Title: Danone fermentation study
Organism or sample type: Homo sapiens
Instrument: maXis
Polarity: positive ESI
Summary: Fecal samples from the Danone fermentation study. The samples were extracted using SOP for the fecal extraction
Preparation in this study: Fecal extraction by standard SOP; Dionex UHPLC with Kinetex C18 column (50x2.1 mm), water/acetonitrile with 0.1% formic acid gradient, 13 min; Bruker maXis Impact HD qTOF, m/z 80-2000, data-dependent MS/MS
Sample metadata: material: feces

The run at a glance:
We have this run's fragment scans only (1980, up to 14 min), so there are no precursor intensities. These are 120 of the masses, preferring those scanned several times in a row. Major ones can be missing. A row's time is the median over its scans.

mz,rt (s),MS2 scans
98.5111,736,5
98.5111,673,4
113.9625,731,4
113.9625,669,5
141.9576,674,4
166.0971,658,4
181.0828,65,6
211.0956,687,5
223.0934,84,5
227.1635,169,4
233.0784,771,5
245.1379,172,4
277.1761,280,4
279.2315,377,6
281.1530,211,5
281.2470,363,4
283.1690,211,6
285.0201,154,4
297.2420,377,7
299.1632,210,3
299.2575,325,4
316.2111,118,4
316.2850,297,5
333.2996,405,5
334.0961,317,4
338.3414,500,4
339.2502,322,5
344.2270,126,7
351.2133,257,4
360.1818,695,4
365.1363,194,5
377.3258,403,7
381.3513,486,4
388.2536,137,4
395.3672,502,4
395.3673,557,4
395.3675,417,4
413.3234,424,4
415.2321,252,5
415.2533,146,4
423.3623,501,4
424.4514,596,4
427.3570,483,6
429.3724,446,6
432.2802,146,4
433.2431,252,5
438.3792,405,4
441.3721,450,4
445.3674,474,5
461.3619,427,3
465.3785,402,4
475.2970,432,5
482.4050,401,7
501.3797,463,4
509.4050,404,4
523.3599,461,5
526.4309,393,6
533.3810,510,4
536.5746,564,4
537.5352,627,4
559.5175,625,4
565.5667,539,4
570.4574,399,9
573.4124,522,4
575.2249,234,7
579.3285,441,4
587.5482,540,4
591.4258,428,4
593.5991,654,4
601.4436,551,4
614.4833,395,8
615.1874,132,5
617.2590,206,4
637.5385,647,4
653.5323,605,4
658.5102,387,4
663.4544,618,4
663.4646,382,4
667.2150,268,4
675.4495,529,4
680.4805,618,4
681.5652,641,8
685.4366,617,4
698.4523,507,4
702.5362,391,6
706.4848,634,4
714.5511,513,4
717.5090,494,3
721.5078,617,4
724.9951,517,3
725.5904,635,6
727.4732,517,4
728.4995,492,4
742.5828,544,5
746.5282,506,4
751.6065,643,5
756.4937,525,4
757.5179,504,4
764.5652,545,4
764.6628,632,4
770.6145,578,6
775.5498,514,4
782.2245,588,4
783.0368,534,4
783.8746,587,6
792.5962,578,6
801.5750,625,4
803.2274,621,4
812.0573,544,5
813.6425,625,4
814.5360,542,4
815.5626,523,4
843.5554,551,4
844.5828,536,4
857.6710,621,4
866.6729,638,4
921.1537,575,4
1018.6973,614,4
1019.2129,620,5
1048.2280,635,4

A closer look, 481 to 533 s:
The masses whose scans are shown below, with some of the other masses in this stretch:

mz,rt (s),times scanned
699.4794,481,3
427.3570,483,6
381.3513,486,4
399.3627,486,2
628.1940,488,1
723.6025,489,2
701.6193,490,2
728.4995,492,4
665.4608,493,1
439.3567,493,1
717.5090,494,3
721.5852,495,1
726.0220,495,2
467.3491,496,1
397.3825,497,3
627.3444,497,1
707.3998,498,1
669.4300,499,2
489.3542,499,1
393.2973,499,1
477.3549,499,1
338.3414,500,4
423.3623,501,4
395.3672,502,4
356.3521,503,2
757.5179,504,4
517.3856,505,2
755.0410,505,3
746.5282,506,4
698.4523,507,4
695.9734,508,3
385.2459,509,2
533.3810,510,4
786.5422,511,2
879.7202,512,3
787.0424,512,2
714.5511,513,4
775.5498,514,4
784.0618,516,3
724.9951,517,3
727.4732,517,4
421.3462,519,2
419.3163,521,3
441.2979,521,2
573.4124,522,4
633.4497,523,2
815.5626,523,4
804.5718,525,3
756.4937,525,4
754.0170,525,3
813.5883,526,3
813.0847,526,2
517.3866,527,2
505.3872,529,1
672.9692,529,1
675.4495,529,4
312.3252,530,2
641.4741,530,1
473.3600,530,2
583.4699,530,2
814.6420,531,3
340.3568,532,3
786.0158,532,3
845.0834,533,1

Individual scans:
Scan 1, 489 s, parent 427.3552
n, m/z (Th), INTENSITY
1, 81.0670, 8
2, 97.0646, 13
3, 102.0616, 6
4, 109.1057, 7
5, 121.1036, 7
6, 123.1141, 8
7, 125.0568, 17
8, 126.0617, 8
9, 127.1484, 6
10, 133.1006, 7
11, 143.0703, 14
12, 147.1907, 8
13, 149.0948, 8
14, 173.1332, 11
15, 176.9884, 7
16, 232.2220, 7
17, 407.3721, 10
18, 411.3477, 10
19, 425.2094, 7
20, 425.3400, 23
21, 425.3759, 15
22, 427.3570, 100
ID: Tentative composition C29H47O2+. A better scan would help confirm this.

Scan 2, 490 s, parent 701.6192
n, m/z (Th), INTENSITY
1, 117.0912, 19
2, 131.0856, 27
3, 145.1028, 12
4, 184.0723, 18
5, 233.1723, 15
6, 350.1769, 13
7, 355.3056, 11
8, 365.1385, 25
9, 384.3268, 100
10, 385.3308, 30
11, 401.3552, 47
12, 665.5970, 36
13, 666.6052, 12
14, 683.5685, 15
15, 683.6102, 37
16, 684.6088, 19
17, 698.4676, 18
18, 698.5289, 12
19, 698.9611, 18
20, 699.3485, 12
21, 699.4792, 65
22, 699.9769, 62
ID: Fragments: 683.6102 C44H79N2O3+, 665.5970 C44H77N2O2+, 384.3268 C26H42NO+. Tentative composition C44H81N2O4+.

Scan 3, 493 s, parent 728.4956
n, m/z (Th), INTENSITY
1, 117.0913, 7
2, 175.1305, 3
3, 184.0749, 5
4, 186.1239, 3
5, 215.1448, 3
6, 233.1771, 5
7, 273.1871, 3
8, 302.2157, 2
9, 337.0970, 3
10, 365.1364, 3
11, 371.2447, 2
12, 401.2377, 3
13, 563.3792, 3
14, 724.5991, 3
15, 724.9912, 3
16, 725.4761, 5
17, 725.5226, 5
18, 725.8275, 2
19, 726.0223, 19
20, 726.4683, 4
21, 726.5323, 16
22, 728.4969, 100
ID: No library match. No formula scored well. Low-mass fragments fit 117.0913 C6H13O2+.

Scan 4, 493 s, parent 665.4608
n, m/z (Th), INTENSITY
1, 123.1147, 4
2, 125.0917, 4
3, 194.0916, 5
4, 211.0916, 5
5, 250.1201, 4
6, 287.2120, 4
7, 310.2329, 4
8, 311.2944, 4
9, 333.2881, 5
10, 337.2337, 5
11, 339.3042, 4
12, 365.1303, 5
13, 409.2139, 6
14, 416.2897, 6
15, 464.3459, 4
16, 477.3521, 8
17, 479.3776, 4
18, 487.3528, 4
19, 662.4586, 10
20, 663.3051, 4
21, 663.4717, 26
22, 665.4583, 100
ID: Tentative composition C36H66NaO9+. This ion alone may not settle the call.

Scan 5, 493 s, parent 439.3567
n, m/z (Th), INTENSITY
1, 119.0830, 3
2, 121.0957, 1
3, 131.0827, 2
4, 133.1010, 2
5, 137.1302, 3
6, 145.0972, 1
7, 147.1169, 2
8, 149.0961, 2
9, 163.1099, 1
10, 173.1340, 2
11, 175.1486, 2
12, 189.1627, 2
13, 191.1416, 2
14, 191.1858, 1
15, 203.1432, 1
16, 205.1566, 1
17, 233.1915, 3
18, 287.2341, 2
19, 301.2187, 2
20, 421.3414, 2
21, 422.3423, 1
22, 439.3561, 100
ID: Fragments: 189.1627 C14H21+, 175.1486 C13H19+, 149.0961 C10H13O+, 147.1169 C11H15+. The ion is C30H47O2+.

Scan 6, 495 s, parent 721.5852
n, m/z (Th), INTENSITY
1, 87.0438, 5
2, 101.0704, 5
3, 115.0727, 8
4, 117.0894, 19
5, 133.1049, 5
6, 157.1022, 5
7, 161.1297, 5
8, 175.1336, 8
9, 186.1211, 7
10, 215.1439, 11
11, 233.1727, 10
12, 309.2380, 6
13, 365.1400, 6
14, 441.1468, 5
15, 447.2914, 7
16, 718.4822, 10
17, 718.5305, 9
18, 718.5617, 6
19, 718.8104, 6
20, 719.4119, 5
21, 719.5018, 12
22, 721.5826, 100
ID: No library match. No formula scored well. Low-mass fragments fit 101.0704 C4H9N2O+, 87.0438 C4H7O2+.

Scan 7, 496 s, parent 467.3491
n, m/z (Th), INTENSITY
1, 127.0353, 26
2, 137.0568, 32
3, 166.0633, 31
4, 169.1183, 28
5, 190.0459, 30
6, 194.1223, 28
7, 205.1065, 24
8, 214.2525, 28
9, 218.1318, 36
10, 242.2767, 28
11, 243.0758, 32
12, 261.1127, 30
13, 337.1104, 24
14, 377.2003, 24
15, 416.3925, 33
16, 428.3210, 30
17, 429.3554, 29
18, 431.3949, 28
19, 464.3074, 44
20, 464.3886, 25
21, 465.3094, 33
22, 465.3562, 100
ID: Tentative composition C29H48NaO3+. This ion alone may not settle the call.

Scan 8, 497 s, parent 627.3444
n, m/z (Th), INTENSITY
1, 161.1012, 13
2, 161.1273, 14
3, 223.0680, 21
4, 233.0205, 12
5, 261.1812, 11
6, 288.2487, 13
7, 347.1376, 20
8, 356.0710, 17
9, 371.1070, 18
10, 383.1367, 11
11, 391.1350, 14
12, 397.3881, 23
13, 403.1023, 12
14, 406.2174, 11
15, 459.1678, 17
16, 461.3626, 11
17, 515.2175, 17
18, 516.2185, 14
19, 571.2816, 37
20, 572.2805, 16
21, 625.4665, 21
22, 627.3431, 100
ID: Tentative composition C36H52O7P+. A better scan would help confirm this.

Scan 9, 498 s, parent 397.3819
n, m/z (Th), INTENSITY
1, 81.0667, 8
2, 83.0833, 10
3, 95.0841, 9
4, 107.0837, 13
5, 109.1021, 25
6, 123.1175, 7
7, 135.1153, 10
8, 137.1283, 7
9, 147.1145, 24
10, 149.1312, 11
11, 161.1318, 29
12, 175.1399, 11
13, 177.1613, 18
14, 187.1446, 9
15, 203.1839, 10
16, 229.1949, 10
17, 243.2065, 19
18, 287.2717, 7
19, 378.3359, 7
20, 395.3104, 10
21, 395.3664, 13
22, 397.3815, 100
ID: Assigned product ions: 229.1949 C17H25+, 161.1318 C12H17+, 123.1175 C9H15+. The ion is C29H49+.

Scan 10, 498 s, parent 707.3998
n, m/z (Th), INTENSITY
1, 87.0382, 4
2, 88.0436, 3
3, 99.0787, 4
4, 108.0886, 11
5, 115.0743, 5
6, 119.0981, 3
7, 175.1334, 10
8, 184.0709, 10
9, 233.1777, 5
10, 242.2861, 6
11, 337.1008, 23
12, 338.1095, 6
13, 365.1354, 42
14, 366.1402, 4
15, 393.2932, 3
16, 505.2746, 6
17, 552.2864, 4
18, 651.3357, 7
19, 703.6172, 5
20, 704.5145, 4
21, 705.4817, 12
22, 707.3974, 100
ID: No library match. No formula scored well. Mass differences fit C4H8 to 651.3357.

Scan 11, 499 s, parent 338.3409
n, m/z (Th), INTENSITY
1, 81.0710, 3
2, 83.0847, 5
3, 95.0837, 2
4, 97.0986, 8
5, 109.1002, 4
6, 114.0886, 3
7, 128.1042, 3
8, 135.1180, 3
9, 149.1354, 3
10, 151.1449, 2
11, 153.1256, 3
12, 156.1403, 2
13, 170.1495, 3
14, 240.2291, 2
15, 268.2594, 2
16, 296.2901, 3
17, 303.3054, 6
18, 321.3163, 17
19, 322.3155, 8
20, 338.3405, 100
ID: The ion is C22H44NO+. A better scan would help confirm this.

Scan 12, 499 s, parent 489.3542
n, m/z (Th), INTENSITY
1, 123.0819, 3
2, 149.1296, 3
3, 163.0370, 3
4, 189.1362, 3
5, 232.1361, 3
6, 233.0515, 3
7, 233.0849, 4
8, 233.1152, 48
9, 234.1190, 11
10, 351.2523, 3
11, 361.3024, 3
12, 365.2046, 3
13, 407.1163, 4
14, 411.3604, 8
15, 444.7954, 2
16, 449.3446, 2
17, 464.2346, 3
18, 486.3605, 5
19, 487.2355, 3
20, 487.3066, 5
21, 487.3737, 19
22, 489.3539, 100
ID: Tentative composition C30H49O5+. A better scan would help confirm this.

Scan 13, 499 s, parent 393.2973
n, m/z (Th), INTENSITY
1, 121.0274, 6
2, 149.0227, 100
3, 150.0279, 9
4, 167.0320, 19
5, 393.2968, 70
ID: Ion C22H42NaO4+, likely [M+Na]+ of C22H42O4; structure open.

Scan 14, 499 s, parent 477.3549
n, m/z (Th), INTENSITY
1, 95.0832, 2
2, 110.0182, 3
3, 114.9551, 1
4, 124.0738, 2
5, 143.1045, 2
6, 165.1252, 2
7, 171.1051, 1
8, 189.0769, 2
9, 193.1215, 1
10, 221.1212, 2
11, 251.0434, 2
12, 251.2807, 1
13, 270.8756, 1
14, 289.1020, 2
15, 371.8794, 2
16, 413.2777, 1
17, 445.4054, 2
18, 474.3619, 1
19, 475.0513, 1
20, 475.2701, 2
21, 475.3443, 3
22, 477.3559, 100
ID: Tentative composition C27H50NaO5+. The call may need more than this one scan.

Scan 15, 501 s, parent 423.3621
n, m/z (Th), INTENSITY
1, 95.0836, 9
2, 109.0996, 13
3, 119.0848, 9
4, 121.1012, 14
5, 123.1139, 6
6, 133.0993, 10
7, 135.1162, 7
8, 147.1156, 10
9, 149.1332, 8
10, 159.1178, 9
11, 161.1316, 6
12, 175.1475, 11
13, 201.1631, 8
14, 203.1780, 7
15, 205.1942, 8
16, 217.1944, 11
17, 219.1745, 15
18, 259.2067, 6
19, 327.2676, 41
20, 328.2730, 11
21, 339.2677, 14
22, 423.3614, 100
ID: Assigned ions: 339.2677 C24H35O+, 327.2676 C23H35O+, 219.1745 C15H23O+, 217.1944 C16H25+, 175.1475 C13H19+, 121.1012 C9H13+. Ion C30H47O+, likely [M+H]+ of C30H46O; structure open. (p = 0.83)

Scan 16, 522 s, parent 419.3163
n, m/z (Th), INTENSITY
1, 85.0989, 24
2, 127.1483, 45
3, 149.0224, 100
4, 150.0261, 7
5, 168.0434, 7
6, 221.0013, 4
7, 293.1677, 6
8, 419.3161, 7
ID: Ion C26H43O4+, likely [M+H]+ of C26H42O4; structure open. (p = 0.81). Class: Benzene and substituted derivatives. A better scan would help confirm this.
Ranked candidates for C26H42O4 [M+H]+:
  Diisononyl phthalate, CC(C)CCCCCCOC(=O)c1ccccc1C(=O)OCCCCCCC(C)C: 23%
  bis(4,5-dimethylheptyl) benzene-1,2-dicarboxylate, CCC(C)C(C)CCCOC(=O)c1ccccc1C(=O)OCCCC(C)C(C)CC: 4%
  CCCC(C)(C)CCCOC(=O)c1ccccc1C(=O)OCCCC(C)CC(C)C: 3%
  Bis(3,5,5-trimethylhexyl) phthalate, CC(CCOC(=O)c1ccccc1C(=O)OCCC(C)CC(C)(C)C)CC(C)(C)C: 3%
  not listed: 67%

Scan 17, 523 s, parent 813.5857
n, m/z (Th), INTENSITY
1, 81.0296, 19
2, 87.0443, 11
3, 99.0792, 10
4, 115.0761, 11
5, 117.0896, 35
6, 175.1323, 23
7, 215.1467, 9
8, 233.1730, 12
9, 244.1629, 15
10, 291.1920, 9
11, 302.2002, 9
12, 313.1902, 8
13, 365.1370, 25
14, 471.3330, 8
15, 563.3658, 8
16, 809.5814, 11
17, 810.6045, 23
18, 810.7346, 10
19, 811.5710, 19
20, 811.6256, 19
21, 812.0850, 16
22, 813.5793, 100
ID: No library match. No formula scored well. Low-mass fragments fit 115.0761 C6H11O2+, 87.0443 C4H7O2+.

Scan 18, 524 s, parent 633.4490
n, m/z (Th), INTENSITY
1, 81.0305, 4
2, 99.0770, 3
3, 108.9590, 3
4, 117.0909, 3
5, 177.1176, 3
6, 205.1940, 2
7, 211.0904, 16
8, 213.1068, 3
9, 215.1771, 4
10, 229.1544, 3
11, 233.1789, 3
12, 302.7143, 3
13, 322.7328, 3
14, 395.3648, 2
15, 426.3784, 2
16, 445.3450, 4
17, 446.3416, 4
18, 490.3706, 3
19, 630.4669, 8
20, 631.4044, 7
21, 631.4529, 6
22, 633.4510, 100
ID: Tentative composition C39H62NaO5+. This ion alone may not settle the call.

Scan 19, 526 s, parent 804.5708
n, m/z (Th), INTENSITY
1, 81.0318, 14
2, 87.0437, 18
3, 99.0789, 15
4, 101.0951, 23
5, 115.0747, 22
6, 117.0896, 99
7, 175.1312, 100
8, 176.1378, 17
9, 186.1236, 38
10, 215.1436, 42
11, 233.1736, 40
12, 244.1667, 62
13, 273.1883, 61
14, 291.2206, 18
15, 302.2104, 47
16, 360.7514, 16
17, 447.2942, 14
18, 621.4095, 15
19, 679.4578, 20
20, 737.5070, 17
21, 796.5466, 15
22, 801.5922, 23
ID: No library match. No formula scored well. Low-mass fragments fit 87.0437 C4H7O2+.

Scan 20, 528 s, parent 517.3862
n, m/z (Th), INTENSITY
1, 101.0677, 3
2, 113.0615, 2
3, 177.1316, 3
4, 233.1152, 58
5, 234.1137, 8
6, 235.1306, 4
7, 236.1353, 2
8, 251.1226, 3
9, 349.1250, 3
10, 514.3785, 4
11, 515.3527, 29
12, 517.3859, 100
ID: Ion C30H54NaO5+, likely [M+Na]+ of C30H54O5; structure open. A better scan would help confirm this. (p = 0.82)

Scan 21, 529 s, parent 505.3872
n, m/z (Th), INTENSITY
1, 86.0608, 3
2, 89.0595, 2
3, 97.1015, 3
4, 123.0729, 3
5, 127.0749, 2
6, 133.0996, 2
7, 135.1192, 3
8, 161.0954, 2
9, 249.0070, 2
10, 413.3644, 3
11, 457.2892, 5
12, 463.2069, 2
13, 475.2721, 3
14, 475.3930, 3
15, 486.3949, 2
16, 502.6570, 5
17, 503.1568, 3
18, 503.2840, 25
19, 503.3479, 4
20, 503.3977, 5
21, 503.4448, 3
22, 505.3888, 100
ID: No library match. No formula scored well. Low-mass fragments fit 97.1015 C7H13+, 89.0595 C4H9O2+, 86.0608 C4H8NO+.

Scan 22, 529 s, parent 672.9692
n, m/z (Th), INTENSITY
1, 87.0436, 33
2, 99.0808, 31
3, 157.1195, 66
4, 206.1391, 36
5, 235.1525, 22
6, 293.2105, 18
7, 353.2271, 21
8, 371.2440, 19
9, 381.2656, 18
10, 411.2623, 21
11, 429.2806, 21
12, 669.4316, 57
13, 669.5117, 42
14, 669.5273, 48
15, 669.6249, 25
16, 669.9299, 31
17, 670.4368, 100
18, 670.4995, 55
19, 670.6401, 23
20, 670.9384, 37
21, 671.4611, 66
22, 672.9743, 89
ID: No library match. No formula scored well. Low-mass fragments fit 99.0808 C6H11O+, 87.0436 C4H7O2+.

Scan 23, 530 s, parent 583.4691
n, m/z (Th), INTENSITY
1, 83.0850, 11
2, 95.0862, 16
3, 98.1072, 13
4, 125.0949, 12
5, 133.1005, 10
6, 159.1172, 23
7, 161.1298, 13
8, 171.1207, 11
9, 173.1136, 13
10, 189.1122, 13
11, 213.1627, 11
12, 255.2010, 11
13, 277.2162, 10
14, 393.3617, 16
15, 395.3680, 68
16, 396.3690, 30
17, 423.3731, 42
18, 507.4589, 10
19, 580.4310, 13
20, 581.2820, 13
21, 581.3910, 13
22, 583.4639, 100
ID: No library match. No formula scored well. Low-mass fragments fit 159.1172 C12H15+, 133.1005 C10H13+, 95.0862 C7H11+, 83.0850 C6H11+.

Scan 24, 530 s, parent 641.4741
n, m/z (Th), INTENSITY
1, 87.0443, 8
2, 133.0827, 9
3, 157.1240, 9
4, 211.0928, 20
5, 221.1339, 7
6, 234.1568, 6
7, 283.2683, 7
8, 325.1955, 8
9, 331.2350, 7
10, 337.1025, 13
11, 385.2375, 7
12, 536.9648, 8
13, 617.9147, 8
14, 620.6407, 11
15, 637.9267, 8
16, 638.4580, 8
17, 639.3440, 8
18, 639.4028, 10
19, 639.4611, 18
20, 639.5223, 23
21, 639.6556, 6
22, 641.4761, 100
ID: Tentative composition C40H65O6+. A better scan would help confirm this.

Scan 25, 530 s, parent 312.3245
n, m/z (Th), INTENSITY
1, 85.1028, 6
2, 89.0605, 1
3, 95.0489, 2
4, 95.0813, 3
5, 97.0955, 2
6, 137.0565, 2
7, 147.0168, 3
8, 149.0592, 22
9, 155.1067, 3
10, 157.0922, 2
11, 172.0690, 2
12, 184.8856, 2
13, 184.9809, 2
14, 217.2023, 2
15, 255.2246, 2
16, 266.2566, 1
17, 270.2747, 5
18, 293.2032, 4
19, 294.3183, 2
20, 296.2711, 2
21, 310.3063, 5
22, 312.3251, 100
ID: Tentative composition C20H42NO+. A better scan would help confirm this.

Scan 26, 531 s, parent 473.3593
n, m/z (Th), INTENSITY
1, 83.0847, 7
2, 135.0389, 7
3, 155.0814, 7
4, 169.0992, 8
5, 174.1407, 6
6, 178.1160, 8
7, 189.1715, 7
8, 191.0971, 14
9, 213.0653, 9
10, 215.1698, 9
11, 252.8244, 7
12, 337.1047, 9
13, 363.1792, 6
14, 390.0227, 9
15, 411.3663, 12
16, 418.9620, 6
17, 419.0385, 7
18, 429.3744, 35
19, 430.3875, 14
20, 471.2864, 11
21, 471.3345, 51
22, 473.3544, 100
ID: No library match. No formula scored well. Low-mass fragments fit 155.0814 C7H11N2O2+, 83.0847 C6H11+.

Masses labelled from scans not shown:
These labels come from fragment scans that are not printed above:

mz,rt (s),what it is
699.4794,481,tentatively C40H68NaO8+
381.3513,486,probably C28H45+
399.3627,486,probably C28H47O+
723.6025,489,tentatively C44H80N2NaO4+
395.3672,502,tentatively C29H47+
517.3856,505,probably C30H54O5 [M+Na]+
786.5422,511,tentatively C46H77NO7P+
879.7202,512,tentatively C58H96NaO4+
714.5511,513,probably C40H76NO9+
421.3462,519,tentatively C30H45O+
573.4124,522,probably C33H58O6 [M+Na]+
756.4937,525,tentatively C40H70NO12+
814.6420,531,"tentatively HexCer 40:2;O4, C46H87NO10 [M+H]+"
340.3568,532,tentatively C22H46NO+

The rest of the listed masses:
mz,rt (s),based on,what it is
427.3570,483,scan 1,tentatively C29H47O2+
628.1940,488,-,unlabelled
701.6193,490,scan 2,tentatively C44H81N2O4+
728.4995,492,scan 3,unlabelled
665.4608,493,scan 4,tentatively C36H66NaO9+
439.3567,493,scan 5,probably C30H47O2+
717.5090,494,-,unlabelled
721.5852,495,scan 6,unlabelled
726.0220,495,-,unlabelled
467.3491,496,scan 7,tentatively C29H48NaO3+
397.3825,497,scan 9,probably C29H49+
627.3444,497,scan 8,tentatively C36H52O7P+
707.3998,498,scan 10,unlabelled
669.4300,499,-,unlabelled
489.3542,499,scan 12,tentatively C30H49O5+
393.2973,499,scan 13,probably C22H42O4 [M+Na]+
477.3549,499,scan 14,tentatively C27H50NaO5+
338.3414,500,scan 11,probably C22H44NO+
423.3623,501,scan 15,probably C30H46O [M+H]+
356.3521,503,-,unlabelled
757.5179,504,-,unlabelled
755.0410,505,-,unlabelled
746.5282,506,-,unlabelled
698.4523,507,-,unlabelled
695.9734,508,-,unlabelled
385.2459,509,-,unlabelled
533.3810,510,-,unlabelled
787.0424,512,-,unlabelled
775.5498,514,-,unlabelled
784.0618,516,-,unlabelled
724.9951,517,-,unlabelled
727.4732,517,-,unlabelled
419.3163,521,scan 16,probably C26H42O4 [M+H]+
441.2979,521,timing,probably [M+Na]+ of the molecule that gives 419.3163 (C26H42O4)
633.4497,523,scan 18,tentatively C39H62NaO5+
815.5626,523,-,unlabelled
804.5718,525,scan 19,unlabelled
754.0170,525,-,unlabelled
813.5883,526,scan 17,unlabelled
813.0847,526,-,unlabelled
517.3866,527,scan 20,probably C30H54O5 [M+Na]+
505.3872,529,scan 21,unlabelled
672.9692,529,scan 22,unlabelled
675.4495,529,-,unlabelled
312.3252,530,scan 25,tentatively C20H42NO+
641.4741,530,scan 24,tentatively C40H65O6+
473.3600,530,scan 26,unlabelled
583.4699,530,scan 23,unlabelled
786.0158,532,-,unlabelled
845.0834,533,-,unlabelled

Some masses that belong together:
- At 521 s, 2 masses probably come from one molecule, C26H42O4: 419.3163 [M+H]+ and 441.2979 [M+Na]+.